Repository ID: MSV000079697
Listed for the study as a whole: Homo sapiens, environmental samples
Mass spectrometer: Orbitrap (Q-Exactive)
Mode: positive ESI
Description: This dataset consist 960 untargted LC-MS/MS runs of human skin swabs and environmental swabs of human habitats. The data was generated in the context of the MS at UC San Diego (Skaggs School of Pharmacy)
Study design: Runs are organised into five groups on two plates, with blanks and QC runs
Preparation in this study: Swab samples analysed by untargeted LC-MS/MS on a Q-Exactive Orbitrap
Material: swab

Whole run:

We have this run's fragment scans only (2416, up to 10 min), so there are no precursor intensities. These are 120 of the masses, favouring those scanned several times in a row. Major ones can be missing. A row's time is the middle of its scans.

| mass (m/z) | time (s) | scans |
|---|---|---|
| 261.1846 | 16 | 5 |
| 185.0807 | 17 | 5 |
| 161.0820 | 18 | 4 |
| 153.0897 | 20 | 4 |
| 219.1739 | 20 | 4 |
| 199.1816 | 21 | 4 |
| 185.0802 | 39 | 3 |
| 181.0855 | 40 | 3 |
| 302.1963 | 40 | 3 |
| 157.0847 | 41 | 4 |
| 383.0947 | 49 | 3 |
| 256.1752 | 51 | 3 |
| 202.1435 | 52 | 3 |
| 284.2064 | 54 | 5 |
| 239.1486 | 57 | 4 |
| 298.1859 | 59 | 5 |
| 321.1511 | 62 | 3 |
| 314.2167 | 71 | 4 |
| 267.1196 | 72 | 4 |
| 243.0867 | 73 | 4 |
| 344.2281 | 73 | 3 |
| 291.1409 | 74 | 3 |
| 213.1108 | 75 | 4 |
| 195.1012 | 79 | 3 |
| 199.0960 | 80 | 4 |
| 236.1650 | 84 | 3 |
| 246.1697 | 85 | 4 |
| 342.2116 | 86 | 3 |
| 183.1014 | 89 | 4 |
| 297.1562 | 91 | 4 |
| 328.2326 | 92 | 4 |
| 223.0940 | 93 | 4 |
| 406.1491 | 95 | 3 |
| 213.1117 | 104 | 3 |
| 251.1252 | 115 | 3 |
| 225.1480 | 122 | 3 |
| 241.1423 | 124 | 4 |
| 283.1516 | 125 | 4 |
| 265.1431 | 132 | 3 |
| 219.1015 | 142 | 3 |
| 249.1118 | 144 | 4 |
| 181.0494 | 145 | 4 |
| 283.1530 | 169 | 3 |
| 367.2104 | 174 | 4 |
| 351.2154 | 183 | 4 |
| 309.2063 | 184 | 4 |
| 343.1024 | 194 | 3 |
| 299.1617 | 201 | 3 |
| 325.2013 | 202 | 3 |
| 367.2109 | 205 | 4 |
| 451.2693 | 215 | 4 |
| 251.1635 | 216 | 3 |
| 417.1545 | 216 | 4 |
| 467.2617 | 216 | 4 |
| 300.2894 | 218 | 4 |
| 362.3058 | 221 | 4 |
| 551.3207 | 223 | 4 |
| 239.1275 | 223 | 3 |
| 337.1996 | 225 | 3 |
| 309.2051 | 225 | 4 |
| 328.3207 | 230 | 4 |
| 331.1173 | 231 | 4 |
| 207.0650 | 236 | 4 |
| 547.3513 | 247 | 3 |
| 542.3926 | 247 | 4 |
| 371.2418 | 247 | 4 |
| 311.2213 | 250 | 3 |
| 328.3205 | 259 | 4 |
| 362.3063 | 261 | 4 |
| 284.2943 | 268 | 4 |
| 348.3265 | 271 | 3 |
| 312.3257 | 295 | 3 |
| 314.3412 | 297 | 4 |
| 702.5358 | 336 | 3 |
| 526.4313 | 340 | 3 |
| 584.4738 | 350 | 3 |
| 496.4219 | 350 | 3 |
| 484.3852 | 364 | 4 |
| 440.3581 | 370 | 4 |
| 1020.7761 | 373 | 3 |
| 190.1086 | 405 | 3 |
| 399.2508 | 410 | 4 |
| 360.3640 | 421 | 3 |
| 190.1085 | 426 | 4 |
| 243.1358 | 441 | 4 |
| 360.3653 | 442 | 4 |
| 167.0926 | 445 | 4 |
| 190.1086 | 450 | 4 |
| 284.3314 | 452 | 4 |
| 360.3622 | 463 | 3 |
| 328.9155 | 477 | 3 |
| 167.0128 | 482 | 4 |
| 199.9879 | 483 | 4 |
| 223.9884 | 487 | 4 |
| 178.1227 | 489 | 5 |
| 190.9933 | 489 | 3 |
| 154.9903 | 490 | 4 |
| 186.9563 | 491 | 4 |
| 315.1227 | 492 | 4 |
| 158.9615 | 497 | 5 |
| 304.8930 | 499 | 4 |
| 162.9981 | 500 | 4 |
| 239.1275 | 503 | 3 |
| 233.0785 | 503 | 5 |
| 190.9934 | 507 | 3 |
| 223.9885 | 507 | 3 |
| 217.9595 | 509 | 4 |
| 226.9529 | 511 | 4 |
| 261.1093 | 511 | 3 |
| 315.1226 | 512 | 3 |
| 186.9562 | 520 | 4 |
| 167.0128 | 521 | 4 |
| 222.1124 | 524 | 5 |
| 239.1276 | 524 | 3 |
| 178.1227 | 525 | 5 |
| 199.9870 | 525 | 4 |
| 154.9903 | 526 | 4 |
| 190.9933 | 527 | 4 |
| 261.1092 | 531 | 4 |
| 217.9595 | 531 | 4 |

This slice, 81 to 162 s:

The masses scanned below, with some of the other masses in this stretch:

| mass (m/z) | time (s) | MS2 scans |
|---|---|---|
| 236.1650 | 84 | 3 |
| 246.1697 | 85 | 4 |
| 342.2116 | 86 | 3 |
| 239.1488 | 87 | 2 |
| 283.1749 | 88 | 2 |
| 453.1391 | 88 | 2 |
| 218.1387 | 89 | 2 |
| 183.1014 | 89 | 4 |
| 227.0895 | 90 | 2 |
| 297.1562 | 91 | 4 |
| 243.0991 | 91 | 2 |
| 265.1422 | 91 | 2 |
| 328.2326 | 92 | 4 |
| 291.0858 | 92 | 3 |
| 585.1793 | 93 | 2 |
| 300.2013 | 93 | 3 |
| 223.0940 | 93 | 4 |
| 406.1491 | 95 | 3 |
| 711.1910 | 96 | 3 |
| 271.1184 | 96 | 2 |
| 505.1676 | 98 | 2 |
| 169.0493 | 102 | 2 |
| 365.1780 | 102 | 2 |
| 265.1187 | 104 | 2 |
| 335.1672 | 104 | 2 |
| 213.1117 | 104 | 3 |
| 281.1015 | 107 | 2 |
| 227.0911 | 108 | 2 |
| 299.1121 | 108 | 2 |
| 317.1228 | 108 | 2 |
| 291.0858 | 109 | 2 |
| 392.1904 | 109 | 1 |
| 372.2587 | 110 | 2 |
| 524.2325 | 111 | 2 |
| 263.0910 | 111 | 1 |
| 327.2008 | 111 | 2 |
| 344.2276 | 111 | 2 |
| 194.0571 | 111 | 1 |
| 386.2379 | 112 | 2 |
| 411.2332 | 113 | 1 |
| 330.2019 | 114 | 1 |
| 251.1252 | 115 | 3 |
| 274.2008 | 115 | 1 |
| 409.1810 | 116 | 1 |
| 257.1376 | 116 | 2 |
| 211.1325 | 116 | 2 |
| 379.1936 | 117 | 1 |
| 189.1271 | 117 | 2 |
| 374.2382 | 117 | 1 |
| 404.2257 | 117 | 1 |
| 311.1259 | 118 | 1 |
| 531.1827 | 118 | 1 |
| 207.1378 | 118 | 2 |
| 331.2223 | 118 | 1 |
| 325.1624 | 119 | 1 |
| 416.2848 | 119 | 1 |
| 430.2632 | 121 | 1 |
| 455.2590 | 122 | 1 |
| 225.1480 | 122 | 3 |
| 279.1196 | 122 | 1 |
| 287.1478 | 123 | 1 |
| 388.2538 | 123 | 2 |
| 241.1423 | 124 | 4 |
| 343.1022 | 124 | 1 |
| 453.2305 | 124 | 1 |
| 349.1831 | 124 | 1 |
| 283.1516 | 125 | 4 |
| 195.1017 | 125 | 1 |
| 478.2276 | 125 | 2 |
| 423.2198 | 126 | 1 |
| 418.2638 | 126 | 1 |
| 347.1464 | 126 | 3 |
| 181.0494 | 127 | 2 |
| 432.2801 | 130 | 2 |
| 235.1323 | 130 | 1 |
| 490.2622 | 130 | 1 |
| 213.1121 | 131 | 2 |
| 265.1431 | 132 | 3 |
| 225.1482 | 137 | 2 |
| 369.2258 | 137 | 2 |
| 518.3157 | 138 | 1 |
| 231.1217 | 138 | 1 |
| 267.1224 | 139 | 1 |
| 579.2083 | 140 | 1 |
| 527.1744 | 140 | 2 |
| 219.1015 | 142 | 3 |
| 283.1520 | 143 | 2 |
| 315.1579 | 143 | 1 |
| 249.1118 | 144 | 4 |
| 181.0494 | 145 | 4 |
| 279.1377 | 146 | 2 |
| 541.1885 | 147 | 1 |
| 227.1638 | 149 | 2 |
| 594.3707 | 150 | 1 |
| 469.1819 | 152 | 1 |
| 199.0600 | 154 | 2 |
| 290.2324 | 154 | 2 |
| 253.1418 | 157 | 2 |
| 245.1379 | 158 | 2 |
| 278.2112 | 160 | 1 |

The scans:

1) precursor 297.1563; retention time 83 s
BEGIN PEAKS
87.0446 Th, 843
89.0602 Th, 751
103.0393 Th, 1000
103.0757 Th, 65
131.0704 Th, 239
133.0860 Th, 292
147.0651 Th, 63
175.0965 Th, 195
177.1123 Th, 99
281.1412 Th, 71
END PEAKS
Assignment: Probably not a sample metabolite as such: magnesium adduct ion, MgC17H23NO2+. Estimated probability 0.78.

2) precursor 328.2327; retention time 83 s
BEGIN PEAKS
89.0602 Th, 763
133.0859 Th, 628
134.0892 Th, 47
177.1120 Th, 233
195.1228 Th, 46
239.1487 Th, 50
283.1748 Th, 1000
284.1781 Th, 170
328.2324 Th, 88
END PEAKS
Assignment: Tentatively CCOCCOCCOCCOCCOCCOCCO (C14H30O7, [M+NH4]+). Estimated probability 0.62.
Assigned peaks:
- 89.0602 C4H9O2+
- 177.1120 C8H17O4+
- 195.1228 C8H19O5+
- 239.1487 C10H23O6+
- 283.1748 C12H27O7+
- 328.2324 precursor
Candidates for C14H30O7 [M+NH4]+, with the chance of each:
- CCOCCOCCOCCOCCOCCOCCO (62%)
- none of these (38%)

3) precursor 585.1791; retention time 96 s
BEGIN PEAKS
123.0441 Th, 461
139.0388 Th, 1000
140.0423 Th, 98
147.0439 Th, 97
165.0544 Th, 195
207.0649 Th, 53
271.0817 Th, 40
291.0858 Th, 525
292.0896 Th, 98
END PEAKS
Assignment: The ion is C26H33O15+. Estimated probability 1.00. Likely class: Flavonoids.
Assigned peaks:
- 123.0441 C7H7O2+
- 139.0388 C7H7O3+
- 147.0439 C9H7O2+
- 165.0544 C9H9O3+
- 207.0649 C11H11O4+
- 271.0817 C12H15O7+
- 291.0858 C15H15O6+

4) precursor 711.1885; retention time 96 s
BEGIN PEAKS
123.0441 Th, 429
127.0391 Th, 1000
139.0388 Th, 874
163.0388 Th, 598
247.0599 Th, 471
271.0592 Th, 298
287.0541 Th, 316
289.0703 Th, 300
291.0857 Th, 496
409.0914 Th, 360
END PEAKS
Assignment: Ion C35H35O16+, likely [M+H]+ of C35H34O16; structure open. Estimated probability 0.98.
Assigned peaks:
- 123.0441 C7H7O2+
- 127.0391 C6H7O3+
- 139.0388 C7H7O3+
- 163.0388 C9H7O3+
- 247.0599 C13H11O5+
- 271.0592 C15H11O5+
- 287.0541 C15H11O6+
- 289.0703 C15H13O6+
- 291.0857 C15H15O6+
- 409.0914 C22H17O8+
Candidates for C35H34O16 [M+H]+, with the chance of each:
- Oc1cc(O)c2c(c1)OC(c1ccc(O)c(O)c1)C(OC1OCC(O)C(O)C1O)C2c1c(O)cc(O)c2c1OC(c1ccc(O)c(O)c1)C(O)C2 (in silico) (16%)
- Oc1cc(O)c2c(c1)OC(c1ccc(O)c(O)c1)C(O)C2c1c(OC2OCC(O)C(O)C2O)cc(O)c2c1OC(c1ccc(O)c(O)c1)C(O)C2 (6%)
- none of these (78%)

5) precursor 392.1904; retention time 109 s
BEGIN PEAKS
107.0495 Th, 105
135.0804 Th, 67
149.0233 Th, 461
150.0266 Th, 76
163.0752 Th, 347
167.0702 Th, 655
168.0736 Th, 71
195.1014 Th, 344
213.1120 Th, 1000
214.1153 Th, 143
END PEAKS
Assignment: [M+NH4]+ of C17H26O9; a weak lead is Dihydrosyringin, COc1cc(CCCO)cc(OC)c1OC1OC(CO)C(O)C(O)C1O or something close to it. Estimated probability 0.62.
Assigned peaks:
- 107.0495 C7H7O+
- 135.0804 C9H11O+
- 149.0233 C8H5O3+
- 163.0752 C10H11O2+
- 167.0702 C9H11O3+
- 195.1014 C11H15O3+
- 213.1120 C11H17O4+

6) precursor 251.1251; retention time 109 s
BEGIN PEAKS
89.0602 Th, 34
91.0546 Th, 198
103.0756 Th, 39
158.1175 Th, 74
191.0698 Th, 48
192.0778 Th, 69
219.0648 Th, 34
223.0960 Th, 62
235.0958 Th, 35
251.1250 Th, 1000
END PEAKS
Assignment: The ion is C12H20NaO4+. This scan alone may not settle the call.

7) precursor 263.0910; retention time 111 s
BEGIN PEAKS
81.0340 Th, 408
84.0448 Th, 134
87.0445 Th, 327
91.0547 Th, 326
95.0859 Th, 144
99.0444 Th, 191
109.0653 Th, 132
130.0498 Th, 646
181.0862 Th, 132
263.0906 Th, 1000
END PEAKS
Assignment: Tentative composition C14H15O5+. This scan alone may not settle the call. Estimated probability 0.77.
Assigned peaks:
- 81.0340 C5H5O+
- 87.0445 C4H7O2+
- 91.0547 C7H7+
- 95.0859 C7H11+
- 99.0444 C5H7O2+
- 109.0653 C7H9O+
- 181.0862 C10H13O3+
- 263.0906 precursor

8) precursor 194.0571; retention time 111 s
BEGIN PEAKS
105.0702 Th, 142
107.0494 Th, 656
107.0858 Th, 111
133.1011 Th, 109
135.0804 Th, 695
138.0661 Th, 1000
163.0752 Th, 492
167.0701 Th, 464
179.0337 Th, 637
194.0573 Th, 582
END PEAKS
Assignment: Small ions: 138.0661 C6H8N3O+.

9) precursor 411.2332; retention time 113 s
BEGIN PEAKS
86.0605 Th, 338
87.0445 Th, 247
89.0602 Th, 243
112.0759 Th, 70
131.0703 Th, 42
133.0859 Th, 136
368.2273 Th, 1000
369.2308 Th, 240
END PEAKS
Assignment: Mass differences fit HNCO to 368.2273. Small ions: 112.0759 C6H10NO+, 89.0602 C4H9O2+, 87.0445 C4H7O2+, 86.0605 C4H8NO+. Ranked ion formulas (unconfirmed): C17H35N2O9+ 0.19.

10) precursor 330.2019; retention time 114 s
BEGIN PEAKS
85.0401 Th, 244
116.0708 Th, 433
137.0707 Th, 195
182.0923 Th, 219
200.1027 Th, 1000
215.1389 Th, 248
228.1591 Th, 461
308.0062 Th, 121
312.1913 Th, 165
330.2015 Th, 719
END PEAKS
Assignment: Tentative composition C15H28N3O5+. This scan alone may not settle the call. Estimated probability 0.73.
Assigned peaks:
- 85.0401 C3H5N2O+
- 116.0708 C5H10NO2+
- 137.0707 C7H9N2O+
- 182.0923 C8H12N3O2+
- 200.1027 C8H14N3O3+
- 215.1389 C10H19N2O3+
- 228.1591 C12H22NO3+
- 312.1913 C15H26N3O4+
- 330.2015 precursor

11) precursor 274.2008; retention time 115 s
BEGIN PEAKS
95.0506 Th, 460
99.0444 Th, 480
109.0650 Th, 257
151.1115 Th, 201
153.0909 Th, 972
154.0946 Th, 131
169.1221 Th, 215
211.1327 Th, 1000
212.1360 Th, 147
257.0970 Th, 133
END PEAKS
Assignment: Tentative composition C14H28NO4+.

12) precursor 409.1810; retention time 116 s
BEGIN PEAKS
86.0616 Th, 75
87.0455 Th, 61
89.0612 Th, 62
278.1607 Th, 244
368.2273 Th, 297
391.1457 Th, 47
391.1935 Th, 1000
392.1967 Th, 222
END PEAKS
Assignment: The ion is C19H30NaO8+. Another ion of the same compound would help confirm this.

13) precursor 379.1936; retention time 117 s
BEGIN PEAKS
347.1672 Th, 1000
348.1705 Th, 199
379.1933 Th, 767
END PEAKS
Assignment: Tentative composition C22H24FN4O+. Estimated probability 0.56.
Assigned peaks:
- 347.1672 C21H20FN4+
- 379.1933 precursor

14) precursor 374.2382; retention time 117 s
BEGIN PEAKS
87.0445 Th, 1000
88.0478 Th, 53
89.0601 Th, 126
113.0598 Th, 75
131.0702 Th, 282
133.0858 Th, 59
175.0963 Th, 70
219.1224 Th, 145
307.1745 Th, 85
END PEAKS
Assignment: Tentative composition C15H36NO9+. Estimated probability 0.66.
Assigned peaks:
- 87.0445 C4H7O2+
- 89.0601 C4H9O2+
- 113.0598 C6H9O2+
- 131.0702 C6H11O3+
- 175.0963 C8H15O4+
- 307.1745 C14H27O7+
Candidates for C15H32O9 [M+NH4]+, with the chance of each:
- COC(O)COCCOCCOCCOCCOCCOCCO (41%)
- none of these (59%)

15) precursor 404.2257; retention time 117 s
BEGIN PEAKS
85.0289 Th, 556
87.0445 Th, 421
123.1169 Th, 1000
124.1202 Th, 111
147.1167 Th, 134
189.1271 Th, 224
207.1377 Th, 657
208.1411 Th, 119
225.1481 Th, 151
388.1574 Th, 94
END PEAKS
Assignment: Ion C19H34NO8+, likely [M+NH4]+ of C19H30O8; structure open. Estimated probability 0.94.
Assigned peaks:
- 85.0289 C4H5O2+
- 87.0445 C4H7O2+
- 123.1169 C9H15+
- 147.1167 C11H15+
- 189.1271 C13H17O+
- 207.1377 C13H19O2+
- 225.1481 C13H21O3+
Candidates for C19H30O8 [M+NH4]+, with the chance of each:
- CC(=O)C=C(O)C1=C(C)CC(OC2OC(CO)C(O)C(O)C2O)CC1(C)C (23%)
- CC(=O)C=CC12OC1(C)CC(OC1OC(CO)C(O)C(O)C1O)CC2(C)C (8%)
- Sonchuionoside C, CC(=O)C=CC1=C(C)C(O)C(OC2OC(CO)C(O)C(O)C2O)CC1(C)C (6%)
- Citroside A, CC(=O)C=C=C1C(C)(C)CC(O)CC1(C)OC1OC(CO)C(O)C(O)C1O (4%)
- none of these (59%)

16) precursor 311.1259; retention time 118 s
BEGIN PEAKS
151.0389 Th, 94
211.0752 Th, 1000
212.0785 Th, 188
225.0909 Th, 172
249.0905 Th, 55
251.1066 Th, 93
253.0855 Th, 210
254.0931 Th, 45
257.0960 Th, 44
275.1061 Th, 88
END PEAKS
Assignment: Tentative composition C19H19O4+. This spectrum alone may not be enough to confirm it. Estimated probability 0.55.
Assigned peaks:
- 151.0389 C8H7O3+
- 211.0752 C14H11O2+
- 225.0909 C15H13O2+
- 249.0905 C17H13O2+
- 251.1066 C17H15O2+
- 253.0855 C16H13O3+
- 257.0960 C19H13O+
- 275.1061 C19H15O2+

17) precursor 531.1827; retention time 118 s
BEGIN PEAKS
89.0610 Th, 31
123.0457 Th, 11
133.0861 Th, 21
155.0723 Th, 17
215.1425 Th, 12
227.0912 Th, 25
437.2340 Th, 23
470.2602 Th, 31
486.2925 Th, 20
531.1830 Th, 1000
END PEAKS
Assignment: Tentative composition C25H32NaO11+.

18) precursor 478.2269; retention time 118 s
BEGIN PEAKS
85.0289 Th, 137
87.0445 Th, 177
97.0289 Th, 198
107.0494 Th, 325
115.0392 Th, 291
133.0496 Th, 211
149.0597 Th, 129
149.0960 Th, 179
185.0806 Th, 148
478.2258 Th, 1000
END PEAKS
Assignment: The ion is C21H36NO11+. Estimated probability 0.96.
Assigned peaks:
- 85.0289 C4H5O2+
- 87.0445 C4H7O2+
- 97.0289 C5H5O2+
- 107.0494 C7H7O+
- 115.0392 C5H7O3+
- 133.0496 C5H9O4+
- 149.0597 C9H9O2+
- 149.0960 C10H13O+
- 185.0806 C9H13O4+
- 478.2258 precursor

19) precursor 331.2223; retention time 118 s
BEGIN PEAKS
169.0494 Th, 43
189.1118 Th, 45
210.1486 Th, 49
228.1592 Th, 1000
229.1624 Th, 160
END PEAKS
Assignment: Ranked ion formulas (unconfirmed): C16H31N2O5+ 0.71. Top candidate: [M+H]+ of C16H30N2O5. Under C16H31N2O5+: peaks explained: 228.1592 C12H22NO3+, 210.1486 C12H20NO2+, 189.1118 C9H17O4+, 169.0494 C8H9O4+.

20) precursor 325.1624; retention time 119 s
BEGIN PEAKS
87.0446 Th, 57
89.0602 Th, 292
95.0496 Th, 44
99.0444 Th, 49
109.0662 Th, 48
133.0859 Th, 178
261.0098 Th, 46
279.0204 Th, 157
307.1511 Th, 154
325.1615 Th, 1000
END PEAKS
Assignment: Tentative composition C15H26NaO6+. This scan alone may not settle the call. Estimated probability 0.90.
Assigned peaks:
- 87.0446 C4H7O2+
- 89.0602 C4H9O2+
- 95.0496 C6H7O+
- 99.0444 C5H7O2+
- 307.1511 C15H24NaO5+
- 325.1615 precursor

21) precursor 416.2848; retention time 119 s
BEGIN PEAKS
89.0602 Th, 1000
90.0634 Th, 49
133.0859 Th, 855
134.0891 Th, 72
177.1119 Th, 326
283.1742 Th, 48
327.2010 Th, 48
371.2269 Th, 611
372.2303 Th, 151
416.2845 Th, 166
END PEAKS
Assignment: Ion C18H42NO9+, likely [M+NH4]+ of C18H38O9; structure open. Estimated probability 0.84. Likely class: Organooxygen compounds.
Assigned peaks:
- 89.0602 C4H9O2+
- 177.1119 C8H17O4+
- 283.1742 C12H27O7+
- 327.2010 C14H31O8+
- 371.2269 C16H35O9+
- 416.2845 precursor
Candidates for C18H38O9 [M+NH4]+, with the chance of each:
- 3,6,9,12,15,18,21,24-octaoxahexacosan-1-ol, CCOCCOCCOCCOCCOCCOCCOCCOCCO (41%)
- none of these (59%)

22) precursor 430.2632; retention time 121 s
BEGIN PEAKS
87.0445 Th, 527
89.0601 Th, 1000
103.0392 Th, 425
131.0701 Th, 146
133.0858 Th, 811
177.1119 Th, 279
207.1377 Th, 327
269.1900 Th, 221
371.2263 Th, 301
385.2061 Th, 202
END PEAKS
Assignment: Ion C18H40NO10+, likely [M+NH4]+ of C18H36O10; structure open. Estimated probability 0.80.
Assigned peaks:
- 87.0445 C4H7O2+
- 89.0601 C4H9O2+
- 103.0392 C4H7O3+
- 131.0701 C6H11O3+
- 177.1119 C8H17O4+
- 207.1377 C13H19O2+
- 371.2263 C16H35O9+
- 385.2061 C16H33O10+

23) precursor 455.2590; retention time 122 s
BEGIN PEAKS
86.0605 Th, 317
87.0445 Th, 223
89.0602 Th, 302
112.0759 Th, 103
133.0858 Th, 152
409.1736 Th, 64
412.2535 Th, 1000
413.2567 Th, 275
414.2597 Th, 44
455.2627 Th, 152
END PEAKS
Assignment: Mass differences fit HNCO to 412.2535. Small ions: 112.0759 C6H10NO+, 89.0602 C4H9O2+, 87.0445 C4H7O2+, 86.0605 C4H8NO+. Ranked ion formulas (unconfirmed): C19H39N2O10+ 0.34.

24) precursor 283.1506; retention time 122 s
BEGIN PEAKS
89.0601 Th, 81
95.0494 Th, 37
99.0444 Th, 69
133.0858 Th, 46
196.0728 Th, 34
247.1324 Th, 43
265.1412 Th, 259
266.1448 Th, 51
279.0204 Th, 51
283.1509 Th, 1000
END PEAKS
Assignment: Ion C13H24NaO5+, likely [M+Na]+ of C13H24O5; structure open. Estimated probability 0.83.
Assigned peaks:
- 89.0601 C4H9O2+
- 95.0494 C6H7O+
- 99.0444 C5H7O2+
- 265.1412 C13H22NaO4+
- 283.1509 precursor

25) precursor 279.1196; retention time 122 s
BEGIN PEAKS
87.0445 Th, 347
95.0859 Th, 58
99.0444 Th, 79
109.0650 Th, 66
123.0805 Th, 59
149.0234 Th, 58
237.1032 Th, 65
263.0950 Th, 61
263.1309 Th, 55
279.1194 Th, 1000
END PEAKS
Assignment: The ion is C13H20NaO5+. Another ion of the same compound would help confirm this. Estimated probability 0.95.
Assigned peaks:
- 87.0445 C4H7O2+
- 95.0859 C7H11+
- 99.0444 C5H7O2+
- 109.0650 C7H9O+
- 123.0805 C8H11O+
- 149.0234 C8H5O3+
- 279.1194 precursor

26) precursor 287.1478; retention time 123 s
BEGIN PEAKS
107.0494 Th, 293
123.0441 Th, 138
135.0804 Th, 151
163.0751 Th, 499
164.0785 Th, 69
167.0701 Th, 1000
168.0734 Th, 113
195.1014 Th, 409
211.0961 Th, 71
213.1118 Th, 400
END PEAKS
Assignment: Ion C14H23O6+, likely [M+H]+ of C14H22O6; structure open. Estimated probability 0.88.
Assigned peaks:
- 107.0494 C7H7O+
- 123.0441 C7H7O2+
- 135.0804 C9H11O+
- 167.0701 C9H11O3+
- 195.1014 C11H15O3+
- 211.0961 C11H15O4+
- 213.1118 C11H17O4+
Candidates for C14H22O6 [M+H]+, with the chance of each:
- COc1cc(CCCO)cc(OC)c1OC(CO)CO (14%)
- none of these (86%)

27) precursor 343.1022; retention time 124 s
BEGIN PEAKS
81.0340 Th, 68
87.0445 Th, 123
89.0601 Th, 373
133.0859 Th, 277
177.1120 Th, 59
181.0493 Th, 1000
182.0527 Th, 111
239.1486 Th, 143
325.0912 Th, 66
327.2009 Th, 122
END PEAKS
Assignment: [M+H-H2O]+ of C15H20O10; a weak lead is COc1cc(C(=O)OCC2OC(O)C(O)C(O)C2O)cc(OC)c1O or something close to it. Estimated probability 0.51.
Assigned peaks:
- 81.0340 C5H5O+
- 87.0445 C4H7O2+
- 89.0601 C4H9O2+
- 181.0493 C9H9O4+
- 325.0912 C15H17O8+
Candidates for C15H20O10 [M+H-H2O]+, with the chance of each:
- COc1cc(C(=O)OCC2OC(O)C(O)C(O)C2O)cc(OC)c1O (38%)
- Benzoic acid + 1O, 2MeO, O-Hex, COc1cc(C(=O)OC2OC(CO)C(O)C(O)C2O)cc(OC)c1O (9%)
- none of these (53%)

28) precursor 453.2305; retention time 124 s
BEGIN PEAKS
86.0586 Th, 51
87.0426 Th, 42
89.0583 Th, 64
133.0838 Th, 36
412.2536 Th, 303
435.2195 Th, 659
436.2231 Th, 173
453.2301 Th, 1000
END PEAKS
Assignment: Tentative composition C28H29N4O2+. This scan alone may not settle the call. Estimated probability 0.56.
Assigned peaks:
- 435.2195 C28H27N4O+
- 453.2301 precursor

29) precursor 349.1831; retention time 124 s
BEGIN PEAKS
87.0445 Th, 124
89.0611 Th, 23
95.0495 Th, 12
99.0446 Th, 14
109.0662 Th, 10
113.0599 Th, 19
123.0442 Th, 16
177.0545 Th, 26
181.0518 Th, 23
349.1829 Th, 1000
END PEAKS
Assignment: [M+Na]+ of C14H30O8, probably heptaethylene glycol, OCCOCCOCCOCCOCCOCCOCCO. Another ion of the same compound would help confirm this. Estimated probability 0.76.
Assigned peaks:
- 87.0445 C4H7O2+
- 95.0495 C6H7O+
- 99.0446 C5H7O2+
- 113.0599 C6H9O2+
- 123.0442 C7H7O2+
- 349.1829 precursor

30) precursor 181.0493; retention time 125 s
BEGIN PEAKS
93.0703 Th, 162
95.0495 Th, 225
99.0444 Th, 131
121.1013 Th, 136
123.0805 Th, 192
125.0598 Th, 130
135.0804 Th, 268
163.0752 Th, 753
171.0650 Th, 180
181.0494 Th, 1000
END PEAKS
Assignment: The ion is C9H9O4+.

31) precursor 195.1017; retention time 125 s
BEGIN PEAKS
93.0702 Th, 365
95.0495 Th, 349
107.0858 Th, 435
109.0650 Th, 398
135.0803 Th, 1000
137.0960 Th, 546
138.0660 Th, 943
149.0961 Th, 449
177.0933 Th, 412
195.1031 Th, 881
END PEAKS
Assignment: Ion C11H15O3+, likely [M+H]+ of C11H14O3; structure open. Estimated probability 0.72.
Assigned peaks:
- 93.0702 C7H9+
- 95.0495 C6H7O+
- 107.0858 C8H11+
- 109.0650 C7H9O+
- 135.0803 C9H11O+
- 137.0960 C9H13O+
- 149.0961 C10H13O+
- 195.1031 precursor

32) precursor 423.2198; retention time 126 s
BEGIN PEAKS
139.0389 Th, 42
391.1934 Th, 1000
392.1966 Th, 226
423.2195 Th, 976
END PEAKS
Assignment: Ion C17H36NaO10+, likely [M+Na]+ of C17H36O10; structure open. Another ion of the same compound would help confirm this. Estimated probability 0.72.
Assigned peaks:
- 139.0389 C7H7O3+
- 391.1934 C16H32NaO9+
- 423.2195 precursor

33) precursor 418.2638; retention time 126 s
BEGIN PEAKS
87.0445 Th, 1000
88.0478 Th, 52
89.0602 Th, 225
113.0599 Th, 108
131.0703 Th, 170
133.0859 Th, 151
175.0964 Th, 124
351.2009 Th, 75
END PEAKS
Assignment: Comes out with scan 32, and together they fit one molecule, C17H36O10, as [M+Na]+ there and [M+NH4]+ here. [M+NH4]+ of C17H36O10; a weak lead is COC(O)COCCOCCOCCOCCOCCOCCOCCO or something close to it. Estimated probability 0.51.
Assigned peaks:
- 87.0445 C4H7O2+
- 89.0602 C4H9O2+
- 113.0599 C6H9O2+
- 131.0703 C6H11O3+
- 175.0964 C8H15O4+
- 351.2009 C16H31O8+
Candidates for C17H36O10 [M+NH4]+, with the chance of each:
- COC(O)COCCOCCOCCOCCOCCOCCOCCO (17%)
- none of these (83%)

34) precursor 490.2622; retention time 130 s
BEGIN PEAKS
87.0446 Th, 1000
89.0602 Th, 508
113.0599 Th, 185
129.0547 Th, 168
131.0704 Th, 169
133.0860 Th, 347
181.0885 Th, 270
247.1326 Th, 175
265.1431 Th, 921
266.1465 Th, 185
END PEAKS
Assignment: Tentative composition C23H40NO10+. Estimated probability 0.81.
Assigned peaks:
- 87.0446 C4H7O2+
- 89.0602 C4H9O2+
- 113.0599 C6H9O2+
- 129.0547 C6H9O3+
- 131.0704 C6H11O3+
- 181.0885 C13H11N+•
- 247.1326 C15H19O3+
- 265.1431 C15H21O4+

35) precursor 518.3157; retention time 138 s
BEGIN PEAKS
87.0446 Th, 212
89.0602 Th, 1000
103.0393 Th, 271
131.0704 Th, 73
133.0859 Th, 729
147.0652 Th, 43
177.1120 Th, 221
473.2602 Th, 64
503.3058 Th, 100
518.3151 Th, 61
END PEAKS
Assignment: Ion C22H48NO12+, likely [M+NH4]+ of C22H44O12; structure open. Estimated probability 0.92.
Assigned peaks:
- 87.0446 C4H7O2+
- 89.0602 C4H9O2+
- 103.0393 C4H7O3+
- 131.0704 C6H11O3+
- 147.0652 C6H11O4+
- 177.1120 C8H17O4+
- 473.2602 C20H41O12+
- 518.3151 precursor
Candidates for C22H44O12 [M+NH4]+, with the chance of each:
- CCOC(=O)COCCOCCOCCOCCOCCOCCOCCOCCOCCO (in silico) (20%)
- COC(=O)CCOCCOCCOCCOCCOCCOCCOCCOCCOCCO (3%)
- none of these (77%)

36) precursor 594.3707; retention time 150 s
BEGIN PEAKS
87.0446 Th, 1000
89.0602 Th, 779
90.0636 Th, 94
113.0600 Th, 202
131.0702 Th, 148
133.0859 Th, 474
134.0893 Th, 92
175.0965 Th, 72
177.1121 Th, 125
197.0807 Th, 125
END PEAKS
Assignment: Ion C25H56NO14+, likely [M+NH4]+ of C25H52O14; structure open. Estimated probability 0.78.
Assigned peaks:
- 87.0446 C4H7O2+
- 89.0602 C4H9O2+
- 113.0600 C6H9O2+
- 131.0702 C6H11O3+
- 175.0965 C8H15O4+
- 177.1121 C8H17O4+
- 197.0807 C10H13O4+

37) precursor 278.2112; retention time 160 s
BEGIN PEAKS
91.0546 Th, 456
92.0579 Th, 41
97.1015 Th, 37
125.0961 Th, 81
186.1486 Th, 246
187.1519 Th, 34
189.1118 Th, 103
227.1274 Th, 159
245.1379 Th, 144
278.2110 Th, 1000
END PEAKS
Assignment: Ion C17H28NO2+, likely [M]+ of C17H28NO2; structure open. Estimated probability 0.92.
Assigned peaks:
- 91.0546 C7H7+
- 97.1015 C7H13+
- 125.0961 C8H13O+
- 186.1486 C10H20NO2+
- 278.2110 precursor
Candidates for C17H28NO2 [M]+, with the chance of each:
- C[N+](C)(CCCCCCCC(=O)O)Cc1ccccc1 (in silico) (20%)
- none of these (80%)

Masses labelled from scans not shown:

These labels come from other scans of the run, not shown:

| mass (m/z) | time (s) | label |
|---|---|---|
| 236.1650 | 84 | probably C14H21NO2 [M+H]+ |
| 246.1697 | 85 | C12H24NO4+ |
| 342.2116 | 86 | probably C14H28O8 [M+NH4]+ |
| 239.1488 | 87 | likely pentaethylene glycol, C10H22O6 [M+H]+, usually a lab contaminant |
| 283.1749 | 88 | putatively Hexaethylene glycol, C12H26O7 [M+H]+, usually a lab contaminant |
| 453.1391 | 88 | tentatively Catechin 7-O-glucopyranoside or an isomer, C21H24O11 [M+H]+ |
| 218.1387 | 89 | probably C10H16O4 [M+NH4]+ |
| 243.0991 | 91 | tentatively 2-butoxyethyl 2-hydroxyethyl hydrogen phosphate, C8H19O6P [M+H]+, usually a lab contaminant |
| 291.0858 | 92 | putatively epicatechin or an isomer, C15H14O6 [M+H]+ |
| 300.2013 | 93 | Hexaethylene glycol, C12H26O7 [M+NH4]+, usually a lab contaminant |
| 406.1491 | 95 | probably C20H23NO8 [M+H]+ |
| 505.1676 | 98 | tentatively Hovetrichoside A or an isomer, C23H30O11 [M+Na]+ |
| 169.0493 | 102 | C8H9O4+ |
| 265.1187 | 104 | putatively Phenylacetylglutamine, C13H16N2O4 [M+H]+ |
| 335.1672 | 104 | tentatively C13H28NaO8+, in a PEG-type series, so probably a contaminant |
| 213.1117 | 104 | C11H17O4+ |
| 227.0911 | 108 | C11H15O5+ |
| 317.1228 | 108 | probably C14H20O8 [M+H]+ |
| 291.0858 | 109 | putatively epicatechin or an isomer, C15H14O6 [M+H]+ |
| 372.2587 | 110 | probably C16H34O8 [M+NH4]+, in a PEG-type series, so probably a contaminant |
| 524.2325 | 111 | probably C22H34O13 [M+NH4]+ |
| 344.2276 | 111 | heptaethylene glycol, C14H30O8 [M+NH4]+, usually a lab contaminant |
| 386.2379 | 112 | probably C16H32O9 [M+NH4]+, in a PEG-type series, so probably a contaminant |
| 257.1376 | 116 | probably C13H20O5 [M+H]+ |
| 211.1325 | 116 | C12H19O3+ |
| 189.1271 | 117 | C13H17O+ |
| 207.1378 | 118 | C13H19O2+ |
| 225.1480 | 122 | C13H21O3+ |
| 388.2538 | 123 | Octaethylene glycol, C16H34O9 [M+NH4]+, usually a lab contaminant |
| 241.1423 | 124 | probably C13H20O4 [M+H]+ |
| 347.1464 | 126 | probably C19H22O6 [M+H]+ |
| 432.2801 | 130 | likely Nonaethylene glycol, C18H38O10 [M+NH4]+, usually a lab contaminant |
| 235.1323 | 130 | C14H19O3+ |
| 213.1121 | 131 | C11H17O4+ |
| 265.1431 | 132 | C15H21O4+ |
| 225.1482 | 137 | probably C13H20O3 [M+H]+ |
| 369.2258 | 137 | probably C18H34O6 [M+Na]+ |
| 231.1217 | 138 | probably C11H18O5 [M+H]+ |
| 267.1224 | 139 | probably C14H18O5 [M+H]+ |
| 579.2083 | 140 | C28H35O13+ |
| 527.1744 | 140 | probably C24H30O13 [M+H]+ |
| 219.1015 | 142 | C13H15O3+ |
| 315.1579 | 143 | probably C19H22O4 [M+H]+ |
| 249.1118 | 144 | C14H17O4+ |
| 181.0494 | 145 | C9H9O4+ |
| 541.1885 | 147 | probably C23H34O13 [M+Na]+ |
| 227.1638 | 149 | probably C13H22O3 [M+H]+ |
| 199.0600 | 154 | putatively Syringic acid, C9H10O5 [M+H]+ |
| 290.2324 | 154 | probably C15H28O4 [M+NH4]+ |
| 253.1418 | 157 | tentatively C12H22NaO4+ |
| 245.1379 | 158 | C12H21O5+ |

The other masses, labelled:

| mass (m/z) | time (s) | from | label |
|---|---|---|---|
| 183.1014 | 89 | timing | probably [M+H-H2O]+ of the molecule that gives 218.1387 (C10H16O4) |
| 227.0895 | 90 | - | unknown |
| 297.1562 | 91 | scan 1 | probably a magnesium adduct ion |
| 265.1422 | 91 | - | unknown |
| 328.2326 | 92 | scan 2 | tentatively CCOCCOCCOCCOCCOCCOCCO, C14H30O7 [M+NH4]+, usually a lab contaminant |
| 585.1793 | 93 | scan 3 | C26H33O15+ |
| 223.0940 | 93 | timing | probably [M+Na]+ of the molecule that gives 218.1387 (C10H16O4) |
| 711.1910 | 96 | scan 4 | probably C35H34O16 [M+H]+ |
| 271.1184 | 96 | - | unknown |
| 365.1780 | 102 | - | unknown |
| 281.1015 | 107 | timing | probably [M+H-2H2O]+ of the molecule that gives 317.1228 (C14H20O8) |
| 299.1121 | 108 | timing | probably [M+H-H2O]+ of the molecule that gives 317.1228 (C14H20O8) |
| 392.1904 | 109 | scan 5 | tentatively Dihydrosyringin or an isomer, C17H26O9 [M+NH4]+ |
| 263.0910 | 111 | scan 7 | tentatively C14H15O5+ |
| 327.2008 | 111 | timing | probably [M+H]+ of the molecule that gives 344.2276 (heptaethylene glycol), usually a lab contaminant |
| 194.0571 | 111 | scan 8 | unknown |
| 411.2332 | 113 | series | likely an ethoxylated polymer, one of a series with steps of C2H4O |
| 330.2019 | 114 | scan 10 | tentatively C15H28N3O5+ |
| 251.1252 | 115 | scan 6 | probably C12H20NaO4+ |
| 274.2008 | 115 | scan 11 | tentatively C14H28NO4+ |
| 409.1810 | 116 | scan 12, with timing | probably [M+Na]+ of the molecule that gives 404.2257 (C19H30O8) |
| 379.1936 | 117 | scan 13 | tentatively C22H24FN4O+ |
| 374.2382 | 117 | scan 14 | tentatively C15H36NO9+ |
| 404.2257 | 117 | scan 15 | probably C19H30O8 [M+NH4]+ |
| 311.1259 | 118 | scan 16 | tentatively C19H19O4+ |
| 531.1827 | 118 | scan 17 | tentatively C25H32NaO11+ |
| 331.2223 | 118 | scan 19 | unknown |
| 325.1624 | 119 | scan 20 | tentatively C15H26NaO6+ |
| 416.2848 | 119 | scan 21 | probably C18H38O9 [M+NH4]+, in a PEG-type series, so probably a contaminant |
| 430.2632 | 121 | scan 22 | probably C18H36O10 [M+NH4]+, in a PEG-type series, so probably a contaminant |
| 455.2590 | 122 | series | likely an ethoxylated polymer, one of a series with steps of C2H4O |
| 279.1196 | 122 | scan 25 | probably C13H20NaO5+ |
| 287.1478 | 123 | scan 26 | probably C14H22O6 [M+H]+ |
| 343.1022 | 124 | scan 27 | tentatively COc1cc(C(=O)OCC2OC(O)C(O)C(O)C2O)cc(OC)c1O or an isomer, C15H20O10 [M+H-H2O]+ |
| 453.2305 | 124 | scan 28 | tentatively C28H29N4O2+ |
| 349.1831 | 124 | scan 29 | likely heptaethylene glycol, C14H30O8 [M+Na]+, usually a lab contaminant |
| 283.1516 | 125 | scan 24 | probably C13H24O5 [M+Na]+ |
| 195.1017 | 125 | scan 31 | probably C11H14O3 [M+H]+ |
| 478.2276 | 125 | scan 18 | C21H36NO11+ |
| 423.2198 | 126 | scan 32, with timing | probably [M+Na]+ of the molecule that gives 418.2638 (tentatively COC(O)COCCOCCOCCOCCOCCOCCOCCO or an isomer), usually a lab contaminant |
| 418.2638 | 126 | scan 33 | tentatively COC(O)COCCOCCOCCOCCOCCOCCOCCO or an isomer, C17H36O10 [M+NH4]+, usually a lab contaminant |
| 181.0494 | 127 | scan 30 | probably C9H9O4+ |
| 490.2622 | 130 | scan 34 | tentatively C23H40NO10+ |
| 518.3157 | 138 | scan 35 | probably C22H44O12 [M+NH4]+, in a PEG-type series, so probably a contaminant |
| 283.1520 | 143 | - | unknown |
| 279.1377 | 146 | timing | probably [M+H-2H2O]+ of the molecule that gives 315.1579 (C19H22O4) |
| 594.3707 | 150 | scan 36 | probably C25H52O14 [M+NH4]+ |
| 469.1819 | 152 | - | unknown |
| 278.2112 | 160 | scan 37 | probably C17H28NO2 [M]+ |

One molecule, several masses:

- At 89 s, 3 masses probably come from one molecule, C10H16O4: 218.1387 [M+NH4]+, 223.0940 [M+Na]+ and 183.1014 [M+H-H2O]+.
- At 108 s, 3 masses probably come from one molecule, C14H20O8: 317.1228 [M+H]+, 299.1121 [M+H-H2O]+ and 281.1015 [M+H-2H2O]+.
- At 111 s, 2 masses probably come from one molecule, heptaethylene glycol (C14H30O8), usually a lab contaminant: 344.2276 [M+NH4]+ and 327.2008 [M+H]+.
- At 117 s, 2 masses probably come from one molecule, C19H30O8: 404.2257 [M+NH4]+ and 409.1810 [M+Na]+.
- At 126 s, 2 masses probably come from one molecule, tentatively COC(O)COCCOCCOCCOCCOCCOCCOCCO or an isomer (C17H36O10), usually a lab contaminant: 418.2638 [M+NH4]+ and 423.2198 [M+Na]+.
- At 143 s, 2 masses probably come from one molecule, C19H22O4: 315.1579 [M+H]+ and 279.1377 [M+H-2H2O]+.